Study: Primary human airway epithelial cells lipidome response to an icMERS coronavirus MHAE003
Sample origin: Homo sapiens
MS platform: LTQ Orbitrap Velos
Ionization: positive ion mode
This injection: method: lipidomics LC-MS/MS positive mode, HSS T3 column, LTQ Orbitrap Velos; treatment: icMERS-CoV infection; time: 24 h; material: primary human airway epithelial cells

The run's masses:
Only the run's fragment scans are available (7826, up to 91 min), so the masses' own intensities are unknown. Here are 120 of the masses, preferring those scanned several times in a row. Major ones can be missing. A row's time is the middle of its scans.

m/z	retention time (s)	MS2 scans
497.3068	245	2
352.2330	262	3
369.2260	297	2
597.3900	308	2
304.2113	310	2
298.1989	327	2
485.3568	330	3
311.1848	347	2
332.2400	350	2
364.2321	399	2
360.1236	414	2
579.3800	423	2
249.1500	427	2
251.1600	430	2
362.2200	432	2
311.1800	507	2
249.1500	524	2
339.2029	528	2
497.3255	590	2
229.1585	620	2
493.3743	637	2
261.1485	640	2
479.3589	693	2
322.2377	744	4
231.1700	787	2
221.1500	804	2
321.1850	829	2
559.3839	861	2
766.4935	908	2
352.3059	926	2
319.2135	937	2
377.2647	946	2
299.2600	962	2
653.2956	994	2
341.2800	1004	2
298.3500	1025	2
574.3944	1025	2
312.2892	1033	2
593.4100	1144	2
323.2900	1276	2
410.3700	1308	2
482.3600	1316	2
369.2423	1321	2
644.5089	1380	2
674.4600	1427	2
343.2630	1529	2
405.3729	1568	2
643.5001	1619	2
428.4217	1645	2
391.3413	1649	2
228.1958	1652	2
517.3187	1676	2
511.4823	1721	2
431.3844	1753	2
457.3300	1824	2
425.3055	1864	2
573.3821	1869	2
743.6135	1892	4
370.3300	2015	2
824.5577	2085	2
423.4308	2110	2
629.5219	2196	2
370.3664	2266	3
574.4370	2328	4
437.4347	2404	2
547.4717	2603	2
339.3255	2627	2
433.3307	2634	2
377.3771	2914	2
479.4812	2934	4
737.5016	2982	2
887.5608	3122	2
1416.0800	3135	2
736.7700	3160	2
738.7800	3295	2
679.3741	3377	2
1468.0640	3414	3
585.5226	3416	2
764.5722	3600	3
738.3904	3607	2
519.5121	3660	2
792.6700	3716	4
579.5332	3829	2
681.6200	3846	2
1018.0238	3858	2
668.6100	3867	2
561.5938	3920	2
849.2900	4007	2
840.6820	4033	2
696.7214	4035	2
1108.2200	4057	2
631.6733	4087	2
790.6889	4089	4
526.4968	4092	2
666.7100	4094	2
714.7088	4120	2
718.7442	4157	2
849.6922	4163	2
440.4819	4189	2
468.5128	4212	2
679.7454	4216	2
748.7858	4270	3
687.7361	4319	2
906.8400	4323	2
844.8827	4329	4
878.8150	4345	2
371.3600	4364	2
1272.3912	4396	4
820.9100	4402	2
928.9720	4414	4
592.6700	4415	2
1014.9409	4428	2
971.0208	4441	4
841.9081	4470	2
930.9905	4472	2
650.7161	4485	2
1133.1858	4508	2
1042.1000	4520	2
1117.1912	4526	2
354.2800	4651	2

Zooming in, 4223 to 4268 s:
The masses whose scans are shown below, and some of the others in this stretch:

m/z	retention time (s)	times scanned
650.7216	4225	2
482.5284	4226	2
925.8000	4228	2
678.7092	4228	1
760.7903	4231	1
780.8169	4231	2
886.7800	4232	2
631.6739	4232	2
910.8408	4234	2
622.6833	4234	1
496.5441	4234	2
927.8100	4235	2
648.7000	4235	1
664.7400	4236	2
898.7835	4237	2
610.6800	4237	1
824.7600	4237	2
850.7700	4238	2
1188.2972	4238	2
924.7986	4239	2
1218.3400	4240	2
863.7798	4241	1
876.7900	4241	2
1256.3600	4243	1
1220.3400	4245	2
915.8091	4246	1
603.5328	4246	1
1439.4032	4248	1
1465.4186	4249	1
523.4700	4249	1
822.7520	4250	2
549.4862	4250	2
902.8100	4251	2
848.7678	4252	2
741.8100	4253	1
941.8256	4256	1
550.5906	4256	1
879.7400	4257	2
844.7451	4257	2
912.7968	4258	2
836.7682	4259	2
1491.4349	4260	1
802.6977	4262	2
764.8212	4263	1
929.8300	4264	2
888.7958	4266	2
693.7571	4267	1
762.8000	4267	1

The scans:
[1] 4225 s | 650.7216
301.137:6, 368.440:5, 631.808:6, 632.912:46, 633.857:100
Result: Reads as inorganic or metal-containing ion.

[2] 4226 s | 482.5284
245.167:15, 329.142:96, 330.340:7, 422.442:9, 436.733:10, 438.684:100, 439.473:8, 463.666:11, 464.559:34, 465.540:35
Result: Composition C32H68NO+; not identified further. A better scan would help confirm this.

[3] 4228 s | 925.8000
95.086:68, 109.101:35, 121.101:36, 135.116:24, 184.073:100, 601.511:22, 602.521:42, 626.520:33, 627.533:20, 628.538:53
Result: Small ions: 135.116 C10H15+, 121.101 C9H13+, 109.101 C8H13+, 95.086 C7H11+. Formula: undetermined. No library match.

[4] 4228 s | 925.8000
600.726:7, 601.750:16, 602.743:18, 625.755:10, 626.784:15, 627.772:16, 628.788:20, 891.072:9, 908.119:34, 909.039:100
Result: Tentative composition C59H106NO6+. The selected precursor is its M+1 isotope peak.

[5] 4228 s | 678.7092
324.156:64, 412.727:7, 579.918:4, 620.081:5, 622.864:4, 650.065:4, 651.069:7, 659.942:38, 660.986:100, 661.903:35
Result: Reads as inorganic or metal-containing ion.

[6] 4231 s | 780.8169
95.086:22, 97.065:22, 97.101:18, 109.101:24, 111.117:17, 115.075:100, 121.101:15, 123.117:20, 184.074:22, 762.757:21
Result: Small ions: 123.117 C9H15+, 121.101 C9H13+, 111.117 C8H15+, 109.101 C8H13+, 97.101 C7H13+, 97.065 C6H9O+, 95.086 C7H11+. Formula: undetermined. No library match.

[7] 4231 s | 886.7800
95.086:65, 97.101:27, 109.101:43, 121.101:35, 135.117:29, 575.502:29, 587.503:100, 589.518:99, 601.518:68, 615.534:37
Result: Level 3: TG 53:4 | C56H100O6 | [M+NH4]+.
Assigned peaks: 95.086: C7H11+; 97.101: C7H13+; 109.101: C8H13+; 121.101: C9H13+; 135.117: C10H15+; 575.502: C37H67O4+; 587.503: C38H67O4+; 589.518: C38H69O4+; 601.518: C39H69O4+; 615.534: C40H71O4+

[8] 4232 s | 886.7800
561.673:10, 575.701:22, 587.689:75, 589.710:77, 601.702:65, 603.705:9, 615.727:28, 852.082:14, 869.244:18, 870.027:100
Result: Composition C56H104NO6+; not identified further. A better scan would help confirm this.

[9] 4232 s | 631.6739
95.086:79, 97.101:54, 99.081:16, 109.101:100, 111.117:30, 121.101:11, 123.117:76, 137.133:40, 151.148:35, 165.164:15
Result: Tentative composition C44H87O+.
Assigned peaks: 95.086: C7H11+; 97.101: C7H13+; 99.081: C6H11O+; 109.101: C8H13+; 111.117: C8H15+; 121.101: C9H13+; 123.117: C9H15+; 137.133: C10H17+; 151.148: C11H19+; 165.164: C12H21+

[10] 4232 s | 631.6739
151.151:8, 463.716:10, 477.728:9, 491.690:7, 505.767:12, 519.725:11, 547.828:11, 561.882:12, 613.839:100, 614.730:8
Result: Composition C44H87O+; not identified further. This ion alone may not settle the call.

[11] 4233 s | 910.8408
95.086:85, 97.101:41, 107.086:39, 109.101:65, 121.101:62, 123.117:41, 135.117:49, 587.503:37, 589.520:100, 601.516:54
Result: Small ions: 135.117 C10H15+, 123.117 C9H15+, 121.101 C9H13+, 109.101 C8H13+, 107.086 C8H11+, 97.101 C7H13+, 95.086 C7H11+. Formula: undetermined. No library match.

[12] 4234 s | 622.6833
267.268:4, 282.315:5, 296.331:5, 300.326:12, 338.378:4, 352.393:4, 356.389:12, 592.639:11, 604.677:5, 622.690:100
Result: Tentative formulas, best first: C42H88NO+ 0.56. Assuming C42H88NO+: fragment formulas: 604.677 C42H86N+, 592.639 C40H82NO+, 356.389 C23H50NO+, 352.393 C24H50N+, 338.378 C23H48N+, 300.326 C19H42NO+, 296.331 C20H42N+, 282.315 C19H40N+, 267.268 C18H35O+. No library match.

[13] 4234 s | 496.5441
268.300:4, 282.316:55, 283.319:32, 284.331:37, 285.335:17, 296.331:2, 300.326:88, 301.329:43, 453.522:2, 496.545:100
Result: Composition C33H70NO+; not identified further.
Assigned peaks: 268.300: C18H38N+; 282.316: C19H40N+; 284.331: C19H42N+; 300.326: C19H42NO+ (loss of C14H28); 496.545: C33H70NO+ precursor

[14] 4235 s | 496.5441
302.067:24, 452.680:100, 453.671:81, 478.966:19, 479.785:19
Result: Composition C33H70NO+; not identified further. A better scan would help confirm this.

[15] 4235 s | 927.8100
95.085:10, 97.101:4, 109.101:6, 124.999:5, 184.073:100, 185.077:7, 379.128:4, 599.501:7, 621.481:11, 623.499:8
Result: Small ions: 109.101 C8H13+, 95.085 C7H11+. Formula: undetermined. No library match.

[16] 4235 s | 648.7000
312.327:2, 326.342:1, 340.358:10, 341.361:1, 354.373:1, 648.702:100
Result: Tentatively N-docosyldocosanamide, CCCCCCCCCCCCCCCCCCCCCCNC(=O)CCCCCCCCCCCCCCCCCCCCC or a related isomer (C44H89NO, [M+H]+).
Assigned peaks: 312.327: C20H42NO+; 326.342: C21H44NO+; 340.358: C22H46NO+; 354.373: C23H48NO+; 648.702: C44H90NO+ precursor

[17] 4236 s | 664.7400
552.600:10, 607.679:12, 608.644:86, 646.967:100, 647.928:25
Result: Reads as inorganic or metal-containing ion.

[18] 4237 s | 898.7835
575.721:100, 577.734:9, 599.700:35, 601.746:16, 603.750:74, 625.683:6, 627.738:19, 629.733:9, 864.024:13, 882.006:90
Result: Tentative composition C57H104NO6+.

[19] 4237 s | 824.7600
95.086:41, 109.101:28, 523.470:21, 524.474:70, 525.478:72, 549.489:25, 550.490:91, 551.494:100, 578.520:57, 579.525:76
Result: Small ions: 109.101 C8H13+, 95.086 C7H11+. Formula: undetermined. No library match.

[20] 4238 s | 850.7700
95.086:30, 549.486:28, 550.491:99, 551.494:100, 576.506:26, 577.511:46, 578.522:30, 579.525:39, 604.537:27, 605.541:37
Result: Small ions: 95.086 C7H11+. Formula: undetermined. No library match.

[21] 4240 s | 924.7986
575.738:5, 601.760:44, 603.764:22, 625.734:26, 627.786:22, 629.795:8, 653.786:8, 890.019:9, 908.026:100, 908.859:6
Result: Tentative composition C59H106NO6+. A better scan would help confirm this.

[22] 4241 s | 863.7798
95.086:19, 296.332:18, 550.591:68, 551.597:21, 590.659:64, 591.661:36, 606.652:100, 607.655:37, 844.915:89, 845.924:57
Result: Small ions: 95.086 C7H11+. Formula: undetermined. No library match.

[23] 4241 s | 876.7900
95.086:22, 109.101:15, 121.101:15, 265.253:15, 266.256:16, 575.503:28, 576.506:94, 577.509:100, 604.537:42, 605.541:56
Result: Small ions: 121.101 C9H13+, 109.101 C8H13+, 95.086 C7H11+. Formula: undetermined. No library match.

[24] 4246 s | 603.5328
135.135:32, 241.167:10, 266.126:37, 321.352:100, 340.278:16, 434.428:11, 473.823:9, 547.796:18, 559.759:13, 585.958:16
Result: Tentative composition C39H71O4+. A better scan would help confirm this.

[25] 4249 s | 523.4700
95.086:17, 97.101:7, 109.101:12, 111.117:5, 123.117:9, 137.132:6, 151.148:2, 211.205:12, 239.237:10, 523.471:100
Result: Tentative composition C33H63O4+.
Assigned peaks: 95.086: C7H11+; 97.101: C7H13+; 109.101: C8H13+; 111.117: C8H15+; 123.117: C9H15+; 137.132: C10H17+; 151.148: C11H19+; 211.205: C14H27O+; 239.237: C16H31O+; 523.471: C33H63O4+ precursor

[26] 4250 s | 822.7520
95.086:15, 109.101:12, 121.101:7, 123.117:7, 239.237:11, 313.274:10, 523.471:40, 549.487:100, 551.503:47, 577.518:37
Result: [M+NH4]+ of TG 48:1, C51H96O6 (rule-based lipid annotation).
Assigned peaks: 95.086: C7H11+; 109.101: C8H13+; 121.101: C9H13+; 123.117: C9H15+; 239.237: C16H31O+; 313.274: C19H37O3+; 523.471: C33H63O4+; 549.487: C35H65O4+; 551.503: C35H67O4+; 577.518: C37H69O4+

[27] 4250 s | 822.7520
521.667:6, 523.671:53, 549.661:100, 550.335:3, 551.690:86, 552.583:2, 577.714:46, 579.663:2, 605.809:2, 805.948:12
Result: Tentative composition C51H100NO6+.

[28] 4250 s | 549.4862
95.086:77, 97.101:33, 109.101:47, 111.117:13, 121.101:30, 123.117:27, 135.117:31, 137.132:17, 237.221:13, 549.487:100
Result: Likely formula C35H66O5 ([M+H-H2O]+, ion C35H65O4+).
Assigned peaks: 95.086: C7H11+; 97.101: C7H13+; 109.101: C8H13+; 111.117: C8H15+; 121.101: C9H13+; 123.117: C9H15+; 135.117: C10H15+; 137.132: C10H17+; 237.221: C16H29O+; 549.487: C35H65O4+ precursor

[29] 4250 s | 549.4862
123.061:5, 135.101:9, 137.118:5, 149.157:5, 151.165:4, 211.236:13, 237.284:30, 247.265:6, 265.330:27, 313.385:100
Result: Composition C35H65O4+; not identified further. A better scan would help confirm this.

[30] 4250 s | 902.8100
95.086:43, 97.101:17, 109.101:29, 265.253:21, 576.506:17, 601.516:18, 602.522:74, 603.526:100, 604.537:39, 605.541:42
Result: Tentative composition C57H108NO6+. A better scan would help confirm this.
Assigned peaks: 95.086: C7H11+; 97.101: C7H13+; 109.101: C8H13+; 265.253: C18H33O+; 601.516: C39H69O4+; 603.526: C38H69NO4+•; 605.541: C38H71NO4+•

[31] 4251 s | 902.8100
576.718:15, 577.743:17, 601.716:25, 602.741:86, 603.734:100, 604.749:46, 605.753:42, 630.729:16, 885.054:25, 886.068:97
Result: Tentative composition C57H108NO6+. A better scan would help confirm this.

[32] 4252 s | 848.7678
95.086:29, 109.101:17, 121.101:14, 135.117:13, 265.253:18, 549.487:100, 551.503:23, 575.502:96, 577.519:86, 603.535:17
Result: Lipid: TG 50:2 (C53H98O6, [M+NH4]+).
Assigned peaks: 95.086: C7H11+; 109.101: C8H13+; 121.101: C9H13+; 135.117: C10H15+; 265.253: C18H33O+; 549.487: C35H65O4+; 551.503: C35H67O4+; 575.502: C37H67O4+; 577.519: C37H69O4+; 603.535: C39H71O4+

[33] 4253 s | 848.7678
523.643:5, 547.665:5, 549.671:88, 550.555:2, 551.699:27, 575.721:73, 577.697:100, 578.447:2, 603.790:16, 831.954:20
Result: Tentative composition C53H102NO6+.

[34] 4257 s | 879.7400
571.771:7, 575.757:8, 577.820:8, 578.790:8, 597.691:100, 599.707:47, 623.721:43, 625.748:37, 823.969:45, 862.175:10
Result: Tentative composition C57H99O6+. A better scan would help confirm this.

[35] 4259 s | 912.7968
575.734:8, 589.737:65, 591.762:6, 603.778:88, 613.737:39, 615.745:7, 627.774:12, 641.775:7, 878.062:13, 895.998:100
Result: Tentative composition C58H106NO6+. Some main peaks are unassigned, so the spectrum may be mixed.

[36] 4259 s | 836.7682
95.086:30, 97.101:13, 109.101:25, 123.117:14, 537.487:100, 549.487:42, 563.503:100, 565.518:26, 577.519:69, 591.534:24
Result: triacylglycerol; TG 49:1; C52H98O6; [M+NH4]+.
Assigned peaks: 95.086: C7H11+; 97.101: C7H13+; 109.101: C8H13+; 123.117: C9H15+; 537.487: C34H65O4+; 549.487: C35H65O4+; 563.503: C36H67O4+; 565.518: C36H69O4+; 577.519: C37H69O4+; 591.534: C38H71O4+

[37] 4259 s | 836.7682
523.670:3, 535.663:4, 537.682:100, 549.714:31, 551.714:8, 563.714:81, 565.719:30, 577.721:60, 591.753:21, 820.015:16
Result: Composition C52H102NO6+; not identified further. A better scan would help confirm this.

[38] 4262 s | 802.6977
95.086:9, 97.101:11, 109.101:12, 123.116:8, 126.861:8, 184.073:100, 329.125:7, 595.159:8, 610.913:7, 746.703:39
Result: Small ions: 109.101 C8H13+, 97.101 C7H13+, 95.086 C7H11+. Formula: undetermined. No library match.

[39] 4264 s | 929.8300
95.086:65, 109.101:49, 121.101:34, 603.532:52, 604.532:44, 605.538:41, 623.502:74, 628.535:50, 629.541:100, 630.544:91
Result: Small ions: 121.101 C9H13+, 109.101 C8H13+, 95.086 C7H11+. Formula: undetermined. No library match.

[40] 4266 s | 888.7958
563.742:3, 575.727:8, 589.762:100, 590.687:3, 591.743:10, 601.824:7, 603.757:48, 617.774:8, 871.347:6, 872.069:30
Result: Composition C56H106NO6+; not identified further. A better scan would help confirm this.

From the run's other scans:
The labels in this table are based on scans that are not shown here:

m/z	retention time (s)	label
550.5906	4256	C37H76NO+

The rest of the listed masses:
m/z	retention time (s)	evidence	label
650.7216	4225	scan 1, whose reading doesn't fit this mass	unassigned
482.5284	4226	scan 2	probably C32H68NO+
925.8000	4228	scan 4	perhaps an isotope peak of C59H106NO6+
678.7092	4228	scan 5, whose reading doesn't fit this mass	unassigned
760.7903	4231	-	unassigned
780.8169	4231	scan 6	unassigned
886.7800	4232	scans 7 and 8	TG 53:4, C56H100O6 [M+NH4]+
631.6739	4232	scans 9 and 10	tentatively C44H87O+
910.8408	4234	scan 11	unassigned
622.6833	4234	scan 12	unassigned
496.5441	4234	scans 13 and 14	C33H70NO+
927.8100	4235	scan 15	unassigned
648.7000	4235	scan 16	tentatively N-docosyldocosanamide or an isomer, C44H89NO [M+H]+
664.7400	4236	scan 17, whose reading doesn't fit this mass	unassigned
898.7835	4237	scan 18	tentatively C57H104NO6+
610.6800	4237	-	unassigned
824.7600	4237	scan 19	unassigned
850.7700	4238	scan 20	unassigned
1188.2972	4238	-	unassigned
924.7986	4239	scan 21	tentatively C59H106NO6+
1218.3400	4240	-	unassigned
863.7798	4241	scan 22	unassigned
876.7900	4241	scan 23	unassigned
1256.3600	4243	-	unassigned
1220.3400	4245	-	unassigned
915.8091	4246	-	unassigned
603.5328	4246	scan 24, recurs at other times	tentatively C39H71O4+ (perhaps background, or a peak's tail)
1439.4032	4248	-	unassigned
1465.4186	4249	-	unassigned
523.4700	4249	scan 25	tentatively C33H63O4+
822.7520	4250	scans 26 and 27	TG 48:1, C51H96O6 [M+NH4]+
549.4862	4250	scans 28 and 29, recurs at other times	probably C35H66O5 [M+H-H2O]+ (perhaps background, or a peak's tail)
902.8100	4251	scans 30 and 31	tentatively C57H108NO6+
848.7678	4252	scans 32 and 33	TG 50:2, C53H98O6 [M+NH4]+
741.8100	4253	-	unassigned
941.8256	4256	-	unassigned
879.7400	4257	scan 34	tentatively C57H99O6+
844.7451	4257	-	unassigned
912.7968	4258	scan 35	tentatively C58H106NO6+ (the spectrum may be mixed)
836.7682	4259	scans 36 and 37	TG 49:1, C52H98O6 [M+NH4]+
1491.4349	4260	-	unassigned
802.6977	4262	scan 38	unassigned
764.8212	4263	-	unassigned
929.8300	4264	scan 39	unassigned
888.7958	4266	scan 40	probably C56H106NO6+
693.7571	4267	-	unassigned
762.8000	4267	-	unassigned